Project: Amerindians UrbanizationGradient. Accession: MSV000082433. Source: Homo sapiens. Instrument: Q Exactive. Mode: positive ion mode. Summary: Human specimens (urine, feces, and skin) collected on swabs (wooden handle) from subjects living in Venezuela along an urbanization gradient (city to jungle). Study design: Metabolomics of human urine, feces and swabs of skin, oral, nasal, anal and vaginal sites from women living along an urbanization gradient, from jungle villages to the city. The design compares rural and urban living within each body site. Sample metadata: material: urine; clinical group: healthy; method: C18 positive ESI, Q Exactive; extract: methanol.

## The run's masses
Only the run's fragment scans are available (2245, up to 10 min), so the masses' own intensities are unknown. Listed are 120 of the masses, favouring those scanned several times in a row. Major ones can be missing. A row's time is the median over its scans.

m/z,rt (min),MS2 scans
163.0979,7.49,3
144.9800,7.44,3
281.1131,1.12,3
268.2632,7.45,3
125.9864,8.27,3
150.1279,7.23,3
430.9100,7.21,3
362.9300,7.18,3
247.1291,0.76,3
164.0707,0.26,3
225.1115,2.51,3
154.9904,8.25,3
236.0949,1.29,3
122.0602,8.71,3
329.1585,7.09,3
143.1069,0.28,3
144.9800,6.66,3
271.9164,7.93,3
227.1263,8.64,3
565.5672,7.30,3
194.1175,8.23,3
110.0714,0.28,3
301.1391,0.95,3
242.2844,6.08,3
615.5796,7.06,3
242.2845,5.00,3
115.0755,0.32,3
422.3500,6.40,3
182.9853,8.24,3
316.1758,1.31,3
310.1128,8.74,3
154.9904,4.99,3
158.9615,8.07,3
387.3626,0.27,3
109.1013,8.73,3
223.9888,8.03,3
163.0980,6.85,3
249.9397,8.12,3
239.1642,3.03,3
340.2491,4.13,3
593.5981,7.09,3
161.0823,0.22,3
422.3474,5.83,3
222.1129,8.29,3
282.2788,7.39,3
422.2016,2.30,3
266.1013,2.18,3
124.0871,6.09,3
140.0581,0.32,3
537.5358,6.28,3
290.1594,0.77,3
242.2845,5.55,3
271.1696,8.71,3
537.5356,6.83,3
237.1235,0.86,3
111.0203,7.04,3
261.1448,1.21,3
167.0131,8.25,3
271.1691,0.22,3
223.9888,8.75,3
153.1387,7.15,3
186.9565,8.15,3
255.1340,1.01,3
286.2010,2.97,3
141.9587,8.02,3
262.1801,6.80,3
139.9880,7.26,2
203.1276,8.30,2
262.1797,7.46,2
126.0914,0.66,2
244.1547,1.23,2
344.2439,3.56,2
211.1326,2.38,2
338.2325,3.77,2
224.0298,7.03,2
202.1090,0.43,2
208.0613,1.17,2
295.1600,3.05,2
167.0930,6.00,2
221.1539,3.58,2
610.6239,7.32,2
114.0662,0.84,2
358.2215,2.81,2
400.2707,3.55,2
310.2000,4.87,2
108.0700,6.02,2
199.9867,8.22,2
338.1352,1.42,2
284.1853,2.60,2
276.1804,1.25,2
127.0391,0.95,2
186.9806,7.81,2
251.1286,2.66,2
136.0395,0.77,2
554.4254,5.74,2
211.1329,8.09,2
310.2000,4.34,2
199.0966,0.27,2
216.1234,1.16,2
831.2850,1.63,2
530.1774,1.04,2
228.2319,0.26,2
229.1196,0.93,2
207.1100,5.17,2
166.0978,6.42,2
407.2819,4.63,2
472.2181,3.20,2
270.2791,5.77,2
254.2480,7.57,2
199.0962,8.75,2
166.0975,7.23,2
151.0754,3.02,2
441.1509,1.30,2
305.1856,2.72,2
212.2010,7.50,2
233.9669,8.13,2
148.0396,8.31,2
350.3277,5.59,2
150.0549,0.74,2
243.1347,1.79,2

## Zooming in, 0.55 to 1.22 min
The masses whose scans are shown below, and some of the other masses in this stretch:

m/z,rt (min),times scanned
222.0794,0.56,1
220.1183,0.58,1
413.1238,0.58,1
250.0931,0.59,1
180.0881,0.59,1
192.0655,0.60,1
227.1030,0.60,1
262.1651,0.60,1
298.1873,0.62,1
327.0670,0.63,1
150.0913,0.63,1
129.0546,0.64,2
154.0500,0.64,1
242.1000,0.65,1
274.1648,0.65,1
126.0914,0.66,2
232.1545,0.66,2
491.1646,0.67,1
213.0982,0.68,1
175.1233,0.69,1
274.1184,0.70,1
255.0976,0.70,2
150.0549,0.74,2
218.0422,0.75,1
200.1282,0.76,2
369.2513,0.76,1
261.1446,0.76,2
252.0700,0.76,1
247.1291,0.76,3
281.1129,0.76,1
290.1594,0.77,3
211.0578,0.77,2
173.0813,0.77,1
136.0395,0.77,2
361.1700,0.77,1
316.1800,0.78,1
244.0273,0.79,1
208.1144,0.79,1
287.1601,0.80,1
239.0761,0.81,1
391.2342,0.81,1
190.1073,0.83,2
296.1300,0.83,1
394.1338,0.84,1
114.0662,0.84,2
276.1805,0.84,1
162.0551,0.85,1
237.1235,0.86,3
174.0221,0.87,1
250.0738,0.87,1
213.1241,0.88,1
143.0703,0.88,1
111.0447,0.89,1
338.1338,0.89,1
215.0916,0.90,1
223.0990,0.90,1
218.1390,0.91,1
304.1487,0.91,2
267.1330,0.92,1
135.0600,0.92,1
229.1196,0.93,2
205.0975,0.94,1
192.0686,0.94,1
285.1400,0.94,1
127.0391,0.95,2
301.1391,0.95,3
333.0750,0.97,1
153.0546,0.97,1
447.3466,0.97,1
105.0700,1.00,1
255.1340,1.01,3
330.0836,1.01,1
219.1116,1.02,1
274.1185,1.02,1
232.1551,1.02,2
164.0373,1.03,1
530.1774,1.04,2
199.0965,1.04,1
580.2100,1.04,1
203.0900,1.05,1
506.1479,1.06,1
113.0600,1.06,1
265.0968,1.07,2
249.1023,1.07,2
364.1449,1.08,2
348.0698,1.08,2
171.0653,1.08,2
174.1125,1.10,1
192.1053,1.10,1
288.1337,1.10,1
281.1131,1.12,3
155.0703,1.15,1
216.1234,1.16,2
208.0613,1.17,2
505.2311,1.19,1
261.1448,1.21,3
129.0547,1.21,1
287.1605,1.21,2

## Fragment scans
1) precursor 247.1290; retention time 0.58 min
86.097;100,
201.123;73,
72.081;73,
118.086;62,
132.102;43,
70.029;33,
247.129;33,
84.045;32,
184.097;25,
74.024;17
C10H19N2O5+; most likely C10H18N2O5 as [M+H]+. No structure assigned. (p = 0.89).
Peaks: 247.129 precursor; 201.123 C9H17N2O3+ loss of CH2O2; 184.097 C9H14NO3+ loss of CH5NO2; 132.102 C6H14NO2+; 118.086 C5H12NO2+; 86.097 C5H12N+; 84.045 C4H6NO+; 74.024 C2H4NO2+; 72.081 C4H10N+; 70.029 C3H4NO+
Structure candidates for C10H18N2O5 [M+H]+, most likely first: 0.43 beta-Aspartylleucine, CC(C)CC(NC(=O)CC(N)C(=O)O)C(=O)O; 0.03 Asp-Ile, CCC(C)C(NC(=O)C(N)CC(=O)O)C(=O)O; 0.54 other

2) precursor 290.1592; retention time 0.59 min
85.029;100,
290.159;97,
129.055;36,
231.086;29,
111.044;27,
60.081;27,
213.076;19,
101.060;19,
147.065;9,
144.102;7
C13H23NO6, seen as [M+H]+: CAR 6:1;O2.
Peaks: 290.159 precursor; 231.086 C10H15O6+ loss of C3H9N; 213.076 C10H13O5+; 144.102 C7H14NO2+; 129.055 C6H9O3+; 111.044 C6H7O2+; 101.060 C5H9O2+; 85.029 C4H5O2+; 60.081 C3H10N+

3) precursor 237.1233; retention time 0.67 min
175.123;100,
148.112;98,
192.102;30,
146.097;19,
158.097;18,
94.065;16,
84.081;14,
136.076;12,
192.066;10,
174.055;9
The ion is C12H17N2O3+. (p = 1.00).
Peaks: 192.102 C11H14NO2+ loss of CH3NO; 192.066 C10H10NO3+ loss of C2H7N; 175.123 C11H15N2+ loss of CH2O3; 174.055 C10H8NO2+; 158.097 C11H12N+ loss of CH5NO3; 148.112 C10H14N+ loss of C2H3NO3; 146.097 C10H12N+ loss of C2H5NO3; 136.076 C8H10NO+; 94.065 C6H8N+; 84.081 C5H10N+
Structure candidates for C12H18N2O4 [M+H-H2O]+, most likely first: 0.25 pyrraline, NC(CCCCn1c(C=O)ccc1CO)C(=O)O; 0.75 other

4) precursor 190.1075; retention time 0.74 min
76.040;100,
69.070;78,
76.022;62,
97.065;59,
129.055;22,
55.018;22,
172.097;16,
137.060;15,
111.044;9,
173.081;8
The ion is C8H16NO4+. (p = 1.00). Likely class: Carboxylic acids and derivatives.
Peaks: 173.081 C8H13O4+ loss of NH3; 172.097 C8H14NO3+ loss of H2O; 137.060 C8H9O2+ loss of 2 H2O + NH3; 129.055 C6H9O3+ loss of C2H7NO; 111.044 C6H7O2+; 97.065 C6H9O+ loss of C2H7NO3; 76.040 C2H6NO2+; 69.070 C5H9+; 55.018 C3H3O+

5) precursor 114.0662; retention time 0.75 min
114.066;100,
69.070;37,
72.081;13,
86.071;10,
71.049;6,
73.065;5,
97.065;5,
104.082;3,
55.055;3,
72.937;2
Ion formula probably C4H8N3O+. This scan alone may not settle the call.

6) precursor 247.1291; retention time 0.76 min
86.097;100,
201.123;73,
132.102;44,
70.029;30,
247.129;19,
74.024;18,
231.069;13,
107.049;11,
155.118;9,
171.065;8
C10H19N2O5+; most likely C10H18N2O5 as [M+H]+. No structure assigned. (p = 0.97).
Peaks: 247.129 precursor; 201.123 C9H17N2O3+ loss of CH2O2; 171.065 C8H11O4+ loss of C2H8N2O; 155.118 C8H15N2O+ loss of C2H4O4; 132.102 C6H14NO2+; 107.049 C7H7O+; 86.097 C5H12N+; 74.024 C2H4NO2+; 70.029 C3H4NO+
Structure candidates for C10H18N2O5 [M+H]+, most likely first: 0.43 beta-Aspartylleucine, CC(C)CC(NC(=O)CC(N)C(=O)O)C(=O)O; 0.03 Asp-Ile, CCC(C)C(NC(=O)C(N)CC(=O)O)C(=O)O; 0.54 other

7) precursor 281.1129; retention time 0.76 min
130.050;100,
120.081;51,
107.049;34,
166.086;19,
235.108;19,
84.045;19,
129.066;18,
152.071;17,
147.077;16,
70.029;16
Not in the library, but it fragments like FA 9:4 amide of glutamine offset by +1.9793 = +O -CH2. Formula C13H16N2O5, [M+H]+. The link is tentative.
Peaks: 235.108 C12H15N2O3+ loss of CH2O2; 152.071 C8H10NO2+; 147.077 C5H11N2O3+; 130.050 C5H8NO3+; 129.066 C5H9N2O2+; 120.081 C8H10N+; 107.049 C7H7O+; 84.045 C4H6NO+

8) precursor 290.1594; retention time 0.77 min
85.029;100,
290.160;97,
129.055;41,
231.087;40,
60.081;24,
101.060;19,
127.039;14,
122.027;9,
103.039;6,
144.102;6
acylcarnitine; CAR 6:1;O2; C13H23NO6; [M+H]+. Only the carbons, unsaturation and extra oxygens of the chain are known.
Peaks: 290.160 precursor; 231.087 C10H15O6+ loss of C3H9N; 144.102 C7H14NO2+; 129.055 C6H9O3+; 127.039 C6H7O3+; 103.039 C4H7O3+; 101.060 C5H9O2+; 85.029 C4H5O2+; 60.081 C3H10N+

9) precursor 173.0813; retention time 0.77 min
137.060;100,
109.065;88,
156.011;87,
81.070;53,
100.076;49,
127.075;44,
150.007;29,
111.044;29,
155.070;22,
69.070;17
The ion is C8H13O4+. (p = 1.00).
Peaks: 155.070 C8H11O3+ loss of H2O; 137.060 C8H9O2+ loss of 2 H2O; 127.075 C7H11O2+ loss of CH2O2; 111.044 C6H7O2+ loss of C2H6O2; 109.065 C7H9O+ loss of CH2O2 + H2O; 81.070 C6H9+ loss of C2H4O4; 69.070 C5H9+

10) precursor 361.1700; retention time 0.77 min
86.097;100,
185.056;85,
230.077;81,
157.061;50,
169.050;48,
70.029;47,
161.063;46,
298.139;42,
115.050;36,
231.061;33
C14H25N4O7+; most likely C14H24N4O7 as [M+H]+. No structure assigned. (p = 0.98).
Peaks: 298.139 C13H20N3O5+ loss of CH5NO2; 231.061 C8H11N2O6+; 230.077 C8H12N3O5+; 185.056 C7H9N2O4+; 169.050 C8H9O4+; 157.061 C6H9N2O3+; 115.050 C4H7N2O2+; 86.097 C5H12N+; 70.029 C3H4NO+

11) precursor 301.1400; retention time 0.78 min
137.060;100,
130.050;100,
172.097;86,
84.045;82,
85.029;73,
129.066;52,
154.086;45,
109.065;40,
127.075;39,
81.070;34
C13H21N2O6+; most likely C13H20N2O6 as [M+H]+. No structure assigned. (p = 0.94).
Peaks: 172.097 C8H14NO3+; 154.086 C8H12NO2+; 137.060 C8H9O2+; 130.050 C5H8NO3+; 129.066 C5H9N2O2+; 127.075 C7H11O2+; 109.065 C7H9O+; 85.029 C4H5O2+; 84.045 C4H6NO+; 81.070 C6H9+

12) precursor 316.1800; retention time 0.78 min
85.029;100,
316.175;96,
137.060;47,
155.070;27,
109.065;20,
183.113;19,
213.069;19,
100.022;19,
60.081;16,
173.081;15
Fragments with one fitting formula: 85.029 C4H5O2+, 60.081 C3H10N+. No formula scored well. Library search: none.

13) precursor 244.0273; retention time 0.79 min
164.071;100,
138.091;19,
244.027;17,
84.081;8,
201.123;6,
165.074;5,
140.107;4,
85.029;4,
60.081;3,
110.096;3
Neutral losses: SO3 to 164.071. Candidate ion formulas, none certain: C9H10NO5S+, score 0.62. If right, neutral C9H9NO5S, [M+H]+. If C9H10NO5S+: fragments: 164.071 C9H10NO2+, 85.029 C4H5O2+. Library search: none.

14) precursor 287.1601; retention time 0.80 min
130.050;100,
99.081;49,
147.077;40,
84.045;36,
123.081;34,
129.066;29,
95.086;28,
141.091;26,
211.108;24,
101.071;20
C13H23N2O5+; most likely C13H22N2O5 as [M+H]+. No structure assigned. (p = 0.79). Likely class: Carboxylic acids and derivatives.
Peaks: 211.108 C10H15N2O3+ loss of C3H8O2; 147.077 C5H11N2O3+; 141.091 C8H13O2+; 130.050 C5H8NO3+; 129.066 C5H9N2O2+; 123.081 C8H11O+; 101.071 C4H9N2O+; 99.081 C6H11O+; 95.086 C7H11+; 84.045 C4H6NO+

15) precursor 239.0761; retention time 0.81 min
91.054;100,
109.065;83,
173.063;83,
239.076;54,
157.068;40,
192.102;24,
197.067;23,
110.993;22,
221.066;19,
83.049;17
Ion formula probably C8H15O8+. Another ion of the same compound would help confirm this. (p = 0.57).
Peaks: 239.076 precursor; 221.066 C8H13O7+ loss of H2O; 109.065 C7H9O+; 91.054 C7H7+; 83.049 C5H7O+

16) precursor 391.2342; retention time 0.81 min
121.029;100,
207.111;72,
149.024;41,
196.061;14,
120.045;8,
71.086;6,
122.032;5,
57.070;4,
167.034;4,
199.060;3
Ion formula probably C18H32N4NaO4+. (p = 0.82).
Peaks: 207.111 C9H16N2NaO2+; 196.061 C9H10NO4+; 149.024 C8H5O3+; 121.029 C7H5O2+; 120.045 C7H6NO+; 71.086 C5H11+; 57.070 C4H9+

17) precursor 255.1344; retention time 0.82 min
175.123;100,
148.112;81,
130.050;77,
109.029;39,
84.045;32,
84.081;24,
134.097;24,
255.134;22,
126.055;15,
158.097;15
C12H19N2O4+; most likely C12H18N2O4 as [M+H]+. No structure assigned. (p = 0.94). Likely class: Carboxylic acids and derivatives.
Peaks: 255.134 precursor; 175.123 C11H15N2+ loss of CH4O4; 158.097 C11H12N+; 148.112 C10H14N+; 134.097 C9H12N+; 130.050 C5H8NO3+; 126.055 C6H8NO2+; 109.029 C6H5O2+; 84.081 C5H10N+; 84.045 C4H6NO+
Structure candidates for C12H18N2O4 [M+H]+, most likely first: 0.20 pyrraline, NC(CCCCn1c(C=O)ccc1CO)C(=O)O; 0.03 CCC=CC=CC(=O)NC(CCC(N)=O)C(=O)O (in silico); 0.77 other

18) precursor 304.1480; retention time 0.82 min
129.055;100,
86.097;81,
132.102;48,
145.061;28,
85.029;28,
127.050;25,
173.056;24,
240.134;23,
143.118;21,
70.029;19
Fragments with one fitting formula: 86.097 C5H12N+, 85.029 C4H5O2+, 70.029 C3H4NO+. No formula scored well. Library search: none.

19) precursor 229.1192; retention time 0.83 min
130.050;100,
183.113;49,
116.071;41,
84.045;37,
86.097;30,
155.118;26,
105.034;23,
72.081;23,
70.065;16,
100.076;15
Ion formula probably C10H17N2O4+. This scan alone may not settle the call. (p = 0.78).
Peaks: 183.113 C9H15N2O2+ loss of CH2O2; 155.118 C8H15N2O+ loss of C2H2O3; 130.050 C5H8NO3+ loss of C5H9NO; 116.071 C5H10NO2+; 105.034 C7H5O+; 100.076 C5H10NO+; 86.097 C5H12N+; 84.045 C4H6NO+; 72.081 C4H10N+; 70.065 C4H8N+

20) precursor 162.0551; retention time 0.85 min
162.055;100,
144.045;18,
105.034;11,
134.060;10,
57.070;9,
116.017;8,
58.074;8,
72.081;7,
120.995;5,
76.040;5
The ion is C9H8NO2+.

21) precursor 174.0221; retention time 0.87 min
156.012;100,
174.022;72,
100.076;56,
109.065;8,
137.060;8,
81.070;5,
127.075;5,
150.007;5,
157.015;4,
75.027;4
C6H8NO3S+; most likely C6H7NO3S as [M+H]+. No structure assigned. (p = 0.82).
Peaks: 174.022 precursor; 156.012 C6H6NO2S+ loss of H2O; 75.027 C3H7S+ loss of C3HNO3

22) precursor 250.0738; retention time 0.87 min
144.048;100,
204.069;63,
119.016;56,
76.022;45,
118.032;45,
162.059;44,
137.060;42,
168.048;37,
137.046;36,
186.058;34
C9H16NO5S+; most likely C9H15NO5S as [M+H]+. No structure assigned. (p = 0.94). Likely class: Carboxylic acids and derivatives.
Peaks: 204.069 C8H14NO3S+ loss of CH2O2; 186.058 C8H12NO2S+ loss of CH2O2 + H2O; 168.048 C8H10NOS+; 162.059 C6H12NO2S+ loss of C3H4O3; 144.048 C6H10NOS+; 137.060 C8H9O2+; 119.016 C4H7O2S+; 118.032 C4H8NOS+; 76.022 C2H6NS+
Structure candidates for C9H15NO5S [M+H]+, most likely first: 0.35 CC(=O)NC(CSCC(C)C(=O)O)C(=O)O; 0.26 3-[(2R)-2-acetamido-2-carboxyethyl]sulfanylbutanoic acid, CC(=O)NC(CSC(C)CC(=O)O)C(=O)O; 0.39 other

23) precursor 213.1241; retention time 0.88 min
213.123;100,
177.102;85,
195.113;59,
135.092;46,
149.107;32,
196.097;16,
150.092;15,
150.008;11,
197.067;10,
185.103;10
C10H17N2O3+; most likely C10H16N2O3 as [M+H]+. No structure assigned. This scan alone may not settle the call. (p = 0.77).
Peaks: 213.123 precursor; 196.097 C10H14NO3+ loss of NH3; 195.113 C10H15N2O2+ loss of H2O; 177.102 C10H13N2O+ loss of 2 H2O; 150.092 C9H12NO+ loss of CH5NO2; 149.107 C9H13N2+ loss of CH2O2 + H2O; 135.092 C8H11N2+ loss of C2H6O3

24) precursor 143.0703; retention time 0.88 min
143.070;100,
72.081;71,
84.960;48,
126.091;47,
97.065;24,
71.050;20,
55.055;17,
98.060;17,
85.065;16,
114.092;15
Ion formula probably C7H11O3+.

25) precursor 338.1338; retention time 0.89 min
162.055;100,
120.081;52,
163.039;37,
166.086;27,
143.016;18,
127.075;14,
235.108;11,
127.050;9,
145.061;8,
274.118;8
[M+H]+ of C15H19N3O6; a weak lead is Asp-Gly-Phe, NC(CC(=O)O)C(=O)NCC(=O)NC(Cc1ccccc1)C(=O)O or something close to it. (p = 0.52).
Peaks: 274.118 C14H16N3O3+ loss of CH2O2 + H2O; 235.108 C12H15N2O3+; 166.086 C9H12NO2+; 163.039 C9H7O3+; 162.055 C9H8NO2+; 145.061 C5H9N2O3+; 127.075 C7H11O2+; 127.050 C5H7N2O2+; 120.081 C8H10N+
Structure candidates for C15H19N3O6 [M+H]+, most likely first: 0.14 Asp-Gly-Phe, NC(CC(=O)O)C(=O)NCC(=O)NC(Cc1ccccc1)C(=O)O; 0.03 Gly-Asp-Phe, NCC(=O)NC(CC(=O)O)C(=O)NC(Cc1ccccc1)C(=O)O; 0.83 other

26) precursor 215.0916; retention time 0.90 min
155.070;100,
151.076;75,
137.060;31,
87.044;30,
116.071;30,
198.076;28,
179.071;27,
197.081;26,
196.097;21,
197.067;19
Neutral losses: H2O to 197.081, 2 H2O to 179.071, C2H4O2 to 155.070, CH2O2 + H2O to 151.076. Fragments with one fitting formula: 87.044 C4H7O2+. No formula scored well. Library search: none.

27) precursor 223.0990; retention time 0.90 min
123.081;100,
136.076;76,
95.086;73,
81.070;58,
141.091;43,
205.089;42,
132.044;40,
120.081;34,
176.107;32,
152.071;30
Neutral losses: H2O to 205.089. Fragments with one fitting formula: 120.081 C8H10N+, 95.086 C7H11+, 81.070 C6H9+. No formula scored well. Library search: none.

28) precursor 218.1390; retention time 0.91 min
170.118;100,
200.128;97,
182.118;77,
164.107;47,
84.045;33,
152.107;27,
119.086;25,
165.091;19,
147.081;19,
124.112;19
The ion is C10H20NO4+. (p = 1.00).
Peaks: 200.128 C10H18NO3+ loss of H2O; 182.118 C10H16NO2+ loss of 2 H2O; 170.118 C9H16NO2+ loss of CH4O2; 165.091 C10H13O2+ loss of 2 H2O + NH3; 164.107 C10H14NO+ loss of 3 H2O; 152.107 C9H14NO+; 147.081 C10H11O+; 124.112 C8H14N+ loss of C2H6O4; 119.086 C9H11+; 84.045 C4H6NO+

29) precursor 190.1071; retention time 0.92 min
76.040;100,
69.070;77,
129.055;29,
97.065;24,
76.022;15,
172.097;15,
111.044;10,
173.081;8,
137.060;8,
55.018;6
The ion is C8H16NO4+. (p = 1.00). Likely class: Carboxylic acids and derivatives.
Peaks: 173.081 C8H13O4+ loss of NH3; 172.097 C8H14NO3+ loss of H2O; 137.060 C8H9O2+ loss of 2 H2O + NH3; 129.055 C6H9O3+ loss of C2H7NO; 111.044 C6H7O2+; 97.065 C6H9O+ loss of C2H7NO3; 76.040 C2H6NO2+; 69.070 C5H9+; 55.018 C3H3O+

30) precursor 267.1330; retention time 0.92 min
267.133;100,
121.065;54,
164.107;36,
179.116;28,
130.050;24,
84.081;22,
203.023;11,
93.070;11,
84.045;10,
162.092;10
C13H19N2O4+; most likely C13H18N2O4 as [M+H]+. No structure assigned. (p = 0.75). Likely class: Carboxylic acids and derivatives.
Peaks: 267.133 precursor; 164.107 C10H14NO+; 162.092 C10H12NO+; 130.050 C5H8NO3+; 121.065 C8H9O+; 93.070 C7H9+; 84.081 C5H10N+; 84.045 C4H6NO+

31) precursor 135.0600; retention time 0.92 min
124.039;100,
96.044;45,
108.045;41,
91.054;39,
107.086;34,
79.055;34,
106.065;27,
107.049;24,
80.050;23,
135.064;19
No formula scored well. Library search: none.

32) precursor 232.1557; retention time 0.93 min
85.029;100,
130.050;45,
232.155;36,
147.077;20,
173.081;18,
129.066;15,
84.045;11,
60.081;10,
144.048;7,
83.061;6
Lipid: CAR 4:0 (C11H21NO4, [M+H]+). Branching and the place of the chain on the backbone are not determined.
Peaks: 232.155 precursor; 173.081 C8H13O4+ loss of C3H9N; 130.050 C5H8NO3+; 85.029 C4H5O2+; 84.045 C4H6NO+; 60.081 C3H10N+

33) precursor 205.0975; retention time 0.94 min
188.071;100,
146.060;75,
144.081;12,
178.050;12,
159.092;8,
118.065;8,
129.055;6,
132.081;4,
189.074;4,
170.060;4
Neutral formula C11H12N2O2 ([M+H]+); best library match Tryptophan, SMILES NC(Cc1c[nH]c2ccccc12)C(=O)O. The isomer O=C(O)CNCc1c[nH]c2ccccc12 fits about as well.
Peaks: 188.071 C11H10NO2+ loss of NH3; 170.060 C11H8NO+ loss of H2O + NH3; 159.092 C10H11N2+ loss of CH2O2; 146.060 C9H8NO+ loss of C2H5NO; 144.081 C10H10N+ loss of CH3NO2; 132.081 C9H10N+ loss of C2H3NO2; 118.065 C8H8N+ loss of C3H5NO2

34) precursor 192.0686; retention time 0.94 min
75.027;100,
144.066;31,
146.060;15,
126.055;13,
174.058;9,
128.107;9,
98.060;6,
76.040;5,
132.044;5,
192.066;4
Tentatively N-acetyl-dl-methionine, CSCCC(NC(C)=O)C(=O)O (C7H13NO3S, [M+H]+). This scan alone may not settle the call. (p = 0.69).
Peaks: 174.058 C7H12NO2S+ loss of H2O; 144.066 C6H10NO3+ loss of CH4S; 128.107 C7H14NO+ loss of O2S; 126.055 C6H8NO2+; 98.060 C5H8NO+ loss of C2H6O2S; 76.040 C2H6NO2+; 75.027 C3H7S+
Structure candidates for C7H13NO3S [M+H]+, most likely first: 0.69 N-acetyl-dl-methionine, CSCCC(NC(C)=O)C(=O)O; 0.31 other

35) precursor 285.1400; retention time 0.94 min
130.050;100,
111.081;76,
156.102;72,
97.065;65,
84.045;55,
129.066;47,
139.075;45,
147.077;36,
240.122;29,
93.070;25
Fragments with one fitting formula: 156.102 C8H14NO2+, 147.077 C5H11N2O3+, 129.066 C5H9N2O2+, 93.070 C7H9+, 84.045 C4H6NO+. No formula scored well. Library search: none.

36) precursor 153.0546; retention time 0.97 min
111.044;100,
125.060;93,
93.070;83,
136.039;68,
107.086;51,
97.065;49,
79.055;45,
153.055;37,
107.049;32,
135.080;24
The ion is C8H9O3+. (p = 1.00).
Peaks: 153.055 precursor; 125.060 C7H9O2+ loss of CO; 111.044 C6H7O2+ loss of C2H2O; 107.049 C7H7O+ loss of CH2O2; 97.065 C6H9O+ loss of C2O2; 79.055 C6H7+ loss of C2H2O3

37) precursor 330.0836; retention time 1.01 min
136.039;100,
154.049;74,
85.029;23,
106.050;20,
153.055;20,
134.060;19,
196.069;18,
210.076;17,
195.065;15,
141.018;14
C13H16NO9+; most likely C13H15NO9 as [M+H]+. No structure assigned. (p = 0.91). Likely class: Organooxygen compounds.
Peaks: 210.076 C10H12NO4+; 195.065 C10H11O4+; 154.049 C7H8NO3+; 153.055 C8H9O3+; 141.018 C6H5O4+; 136.039 C7H6NO2+; 134.060 C8H8NO+; 106.050 C3H8NO3+; 85.029 C4H5O2+

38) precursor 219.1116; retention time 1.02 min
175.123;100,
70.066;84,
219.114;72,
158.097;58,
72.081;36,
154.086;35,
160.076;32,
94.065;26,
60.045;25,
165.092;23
The ion is C12H15N2O2+. (p = 0.96).
Peaks: 219.114 precursor; 175.123 C11H15N2+ loss of CO2; 165.092 C10H13O2+ loss of C2H2N2; 160.076 C10H10NO+ loss of C2H5NO; 158.097 C11H12N+ loss of CH3NO2; 154.086 C8H12NO2+ loss of C4H3N; 94.065 C6H8N+; 72.081 C4H10N+; 70.066 C4H8N+; 60.045 C2H6NO+

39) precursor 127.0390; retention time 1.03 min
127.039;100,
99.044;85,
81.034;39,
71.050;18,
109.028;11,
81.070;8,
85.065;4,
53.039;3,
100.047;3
The ion is C6H7O3+. (p = 1.00).
Peaks: 127.039 precursor; 109.028 C6H5O2+ loss of H2O; 99.044 C5H7O2+ loss of CO; 81.034 C5H5O+ loss of CH2O2; 71.050 C4H7O+ loss of C2O2

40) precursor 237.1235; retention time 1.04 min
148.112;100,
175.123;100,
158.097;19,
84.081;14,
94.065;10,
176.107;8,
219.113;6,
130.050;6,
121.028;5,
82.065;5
The ion is C12H17N2O3+. (p = 1.00).
Peaks: 219.113 C12H15N2O2+ loss of H2O; 176.107 C11H14NO+ loss of CH3NO2; 175.123 C11H15N2+ loss of CH2O3; 158.097 C11H12N+ loss of CH5NO3; 148.112 C10H14N+ loss of C2H3NO3; 130.050 C5H8NO3+; 121.028 C7H5O2+; 94.065 C6H8N+; 84.081 C5H10N+; 82.065 C5H8N+

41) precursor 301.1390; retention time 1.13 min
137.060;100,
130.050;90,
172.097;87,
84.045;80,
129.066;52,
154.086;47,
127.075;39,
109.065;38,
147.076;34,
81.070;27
The ion is C13H21N2O6+. (p = 1.00). Likely class: Carboxylic acids and derivatives.
Peaks: 172.097 C8H14NO3+; 154.086 C8H12NO2+; 147.076 C5H11N2O3+; 137.060 C8H9O2+; 130.050 C5H8NO3+; 129.066 C5H9N2O2+; 127.075 C7H11O2+; 109.065 C7H9O+; 84.045 C4H6NO+; 81.070 C6H9+

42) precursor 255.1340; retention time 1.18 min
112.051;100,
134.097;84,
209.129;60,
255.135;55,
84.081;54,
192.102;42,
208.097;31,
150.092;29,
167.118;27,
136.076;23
Ion formula probably C12H19N2O4+. (p = 0.77). Likely class: Carboxylic acids and derivatives.
Peaks: 255.135 precursor; 209.129 C11H17N2O2+ loss of CH2O2; 208.097 C11H14NO3+ loss of CH5NO; 192.102 C11H14NO2+ loss of CH5NO2; 167.118 C9H15N2O+ loss of C3H4O3; 150.092 C9H12NO+; 136.076 C8H10NO+; 134.097 C9H12N+; 84.081 C5H10N+
Structure candidates for C12H18N2O4 [M+H]+, most likely first: 0.08 2-acetamido-6-(5-oxo-2H-pyrrol-1-yl)hexanoic acid, CC(=O)NC(CCCCN1CC=CC1=O)C(=O)O; 0.04 pyrraline, NC(CCCCn1c(C=O)ccc1CO)C(=O)O; 0.04 CC#CC(=O)NCCCCC(NC(C)=O)C(=O)O (in silico); 0.84 other

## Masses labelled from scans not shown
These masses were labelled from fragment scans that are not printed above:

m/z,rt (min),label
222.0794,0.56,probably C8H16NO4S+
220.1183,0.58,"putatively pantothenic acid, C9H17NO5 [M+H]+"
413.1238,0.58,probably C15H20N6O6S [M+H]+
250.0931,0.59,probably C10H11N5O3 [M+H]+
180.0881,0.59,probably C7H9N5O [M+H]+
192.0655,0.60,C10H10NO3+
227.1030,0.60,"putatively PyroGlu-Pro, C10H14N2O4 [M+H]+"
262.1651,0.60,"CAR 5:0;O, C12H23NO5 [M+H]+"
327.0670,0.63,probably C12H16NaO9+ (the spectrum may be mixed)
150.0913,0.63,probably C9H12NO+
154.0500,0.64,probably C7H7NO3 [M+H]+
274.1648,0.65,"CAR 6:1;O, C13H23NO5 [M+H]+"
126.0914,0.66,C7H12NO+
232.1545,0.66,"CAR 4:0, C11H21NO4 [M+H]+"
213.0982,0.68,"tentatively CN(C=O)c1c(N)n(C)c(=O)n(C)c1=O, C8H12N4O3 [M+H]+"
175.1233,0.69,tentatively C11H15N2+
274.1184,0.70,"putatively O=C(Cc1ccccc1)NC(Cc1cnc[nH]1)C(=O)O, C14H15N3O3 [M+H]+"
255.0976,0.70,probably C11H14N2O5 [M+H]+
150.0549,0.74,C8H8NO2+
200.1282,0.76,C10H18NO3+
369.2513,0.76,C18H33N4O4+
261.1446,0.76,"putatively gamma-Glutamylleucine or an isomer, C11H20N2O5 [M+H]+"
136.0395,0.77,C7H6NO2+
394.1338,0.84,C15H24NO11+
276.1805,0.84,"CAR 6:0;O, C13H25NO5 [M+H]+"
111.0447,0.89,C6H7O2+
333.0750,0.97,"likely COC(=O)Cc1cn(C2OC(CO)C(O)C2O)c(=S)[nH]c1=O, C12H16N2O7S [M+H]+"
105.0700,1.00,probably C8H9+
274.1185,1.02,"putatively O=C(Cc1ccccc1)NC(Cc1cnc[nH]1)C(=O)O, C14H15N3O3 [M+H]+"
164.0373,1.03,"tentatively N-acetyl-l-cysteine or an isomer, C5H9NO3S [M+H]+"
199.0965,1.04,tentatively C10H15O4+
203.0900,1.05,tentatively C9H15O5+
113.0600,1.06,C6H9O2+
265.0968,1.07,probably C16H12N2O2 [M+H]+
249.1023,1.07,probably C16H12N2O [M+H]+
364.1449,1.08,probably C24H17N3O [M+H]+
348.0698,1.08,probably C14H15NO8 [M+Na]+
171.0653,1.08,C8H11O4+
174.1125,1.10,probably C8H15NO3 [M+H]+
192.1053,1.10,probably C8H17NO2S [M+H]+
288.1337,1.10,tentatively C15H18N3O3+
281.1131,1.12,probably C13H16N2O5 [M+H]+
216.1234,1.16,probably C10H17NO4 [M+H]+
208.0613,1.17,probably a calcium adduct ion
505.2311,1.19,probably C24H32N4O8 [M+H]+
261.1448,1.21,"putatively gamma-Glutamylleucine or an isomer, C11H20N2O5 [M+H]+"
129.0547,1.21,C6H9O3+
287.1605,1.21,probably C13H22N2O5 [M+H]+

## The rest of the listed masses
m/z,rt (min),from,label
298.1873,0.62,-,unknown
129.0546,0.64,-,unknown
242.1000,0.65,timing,probably [M+Na]+ of the molecule that gives 220.1183 (putatively pantothenic acid)
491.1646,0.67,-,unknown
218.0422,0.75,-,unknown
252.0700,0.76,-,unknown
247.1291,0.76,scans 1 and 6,probably C10H18N2O5 [M+H]+
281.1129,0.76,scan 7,probably C13H16N2O5 [M+H]+
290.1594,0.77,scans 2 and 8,"putatively CAR 6:1;O2, C13H23NO6 [M+H]+"
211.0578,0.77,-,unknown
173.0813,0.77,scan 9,C8H13O4+
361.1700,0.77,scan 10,probably C14H24N4O7 [M+H]+
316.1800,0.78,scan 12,unknown
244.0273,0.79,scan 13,unknown
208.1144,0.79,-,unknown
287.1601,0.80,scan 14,probably C13H22N2O5 [M+H]+
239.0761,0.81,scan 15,tentatively C8H15O8+
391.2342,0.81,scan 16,tentatively C18H32N4NaO4+
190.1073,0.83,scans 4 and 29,C8H16NO4+
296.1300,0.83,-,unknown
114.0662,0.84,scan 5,tentatively C4H8N3O+
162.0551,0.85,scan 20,probably C9H8NO2+
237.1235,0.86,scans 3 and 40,C12H17N2O3+
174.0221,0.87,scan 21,probably C6H7NO3S [M+H]+
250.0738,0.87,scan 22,probably C9H15NO5S [M+H]+
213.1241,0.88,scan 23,probably C10H16N2O3 [M+H]+
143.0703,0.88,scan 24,tentatively C7H11O3+
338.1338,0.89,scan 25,"tentatively Asp-Gly-Phe or an isomer, C15H19N3O6 [M+H]+"
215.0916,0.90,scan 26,unknown
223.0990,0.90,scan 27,unknown
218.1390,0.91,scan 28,C10H20NO4+
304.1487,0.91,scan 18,unknown
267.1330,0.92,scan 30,probably C13H18N2O4 [M+H]+
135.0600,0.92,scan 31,unknown
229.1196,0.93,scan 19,tentatively C10H17N2O4+
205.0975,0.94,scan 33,"putatively Tryptophan or an isomer, C11H12N2O2 [M+H]+"
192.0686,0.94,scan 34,"tentatively N-acetyl-dl-methionine, C7H13NO3S [M+H]+"
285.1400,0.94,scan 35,unknown
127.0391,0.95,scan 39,C6H7O3+
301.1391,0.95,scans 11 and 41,probably C13H20N2O6 [M+H]+
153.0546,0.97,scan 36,C8H9O3+
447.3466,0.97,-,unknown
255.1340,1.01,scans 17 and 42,probably C12H18N2O4 [M+H]+
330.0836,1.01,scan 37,probably C13H15NO9 [M+H]+
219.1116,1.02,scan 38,C12H15N2O2+
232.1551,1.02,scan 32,"CAR 4:0, C11H21NO4 [M+H]+"
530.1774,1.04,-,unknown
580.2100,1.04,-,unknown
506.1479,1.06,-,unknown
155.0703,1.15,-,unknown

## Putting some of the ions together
- At 0.58 min, 2 masses probably come from one molecule, putatively pantothenic acid (C9H17NO5): 220.1183 [M+H]+ and 242.1000 [M+Na]+.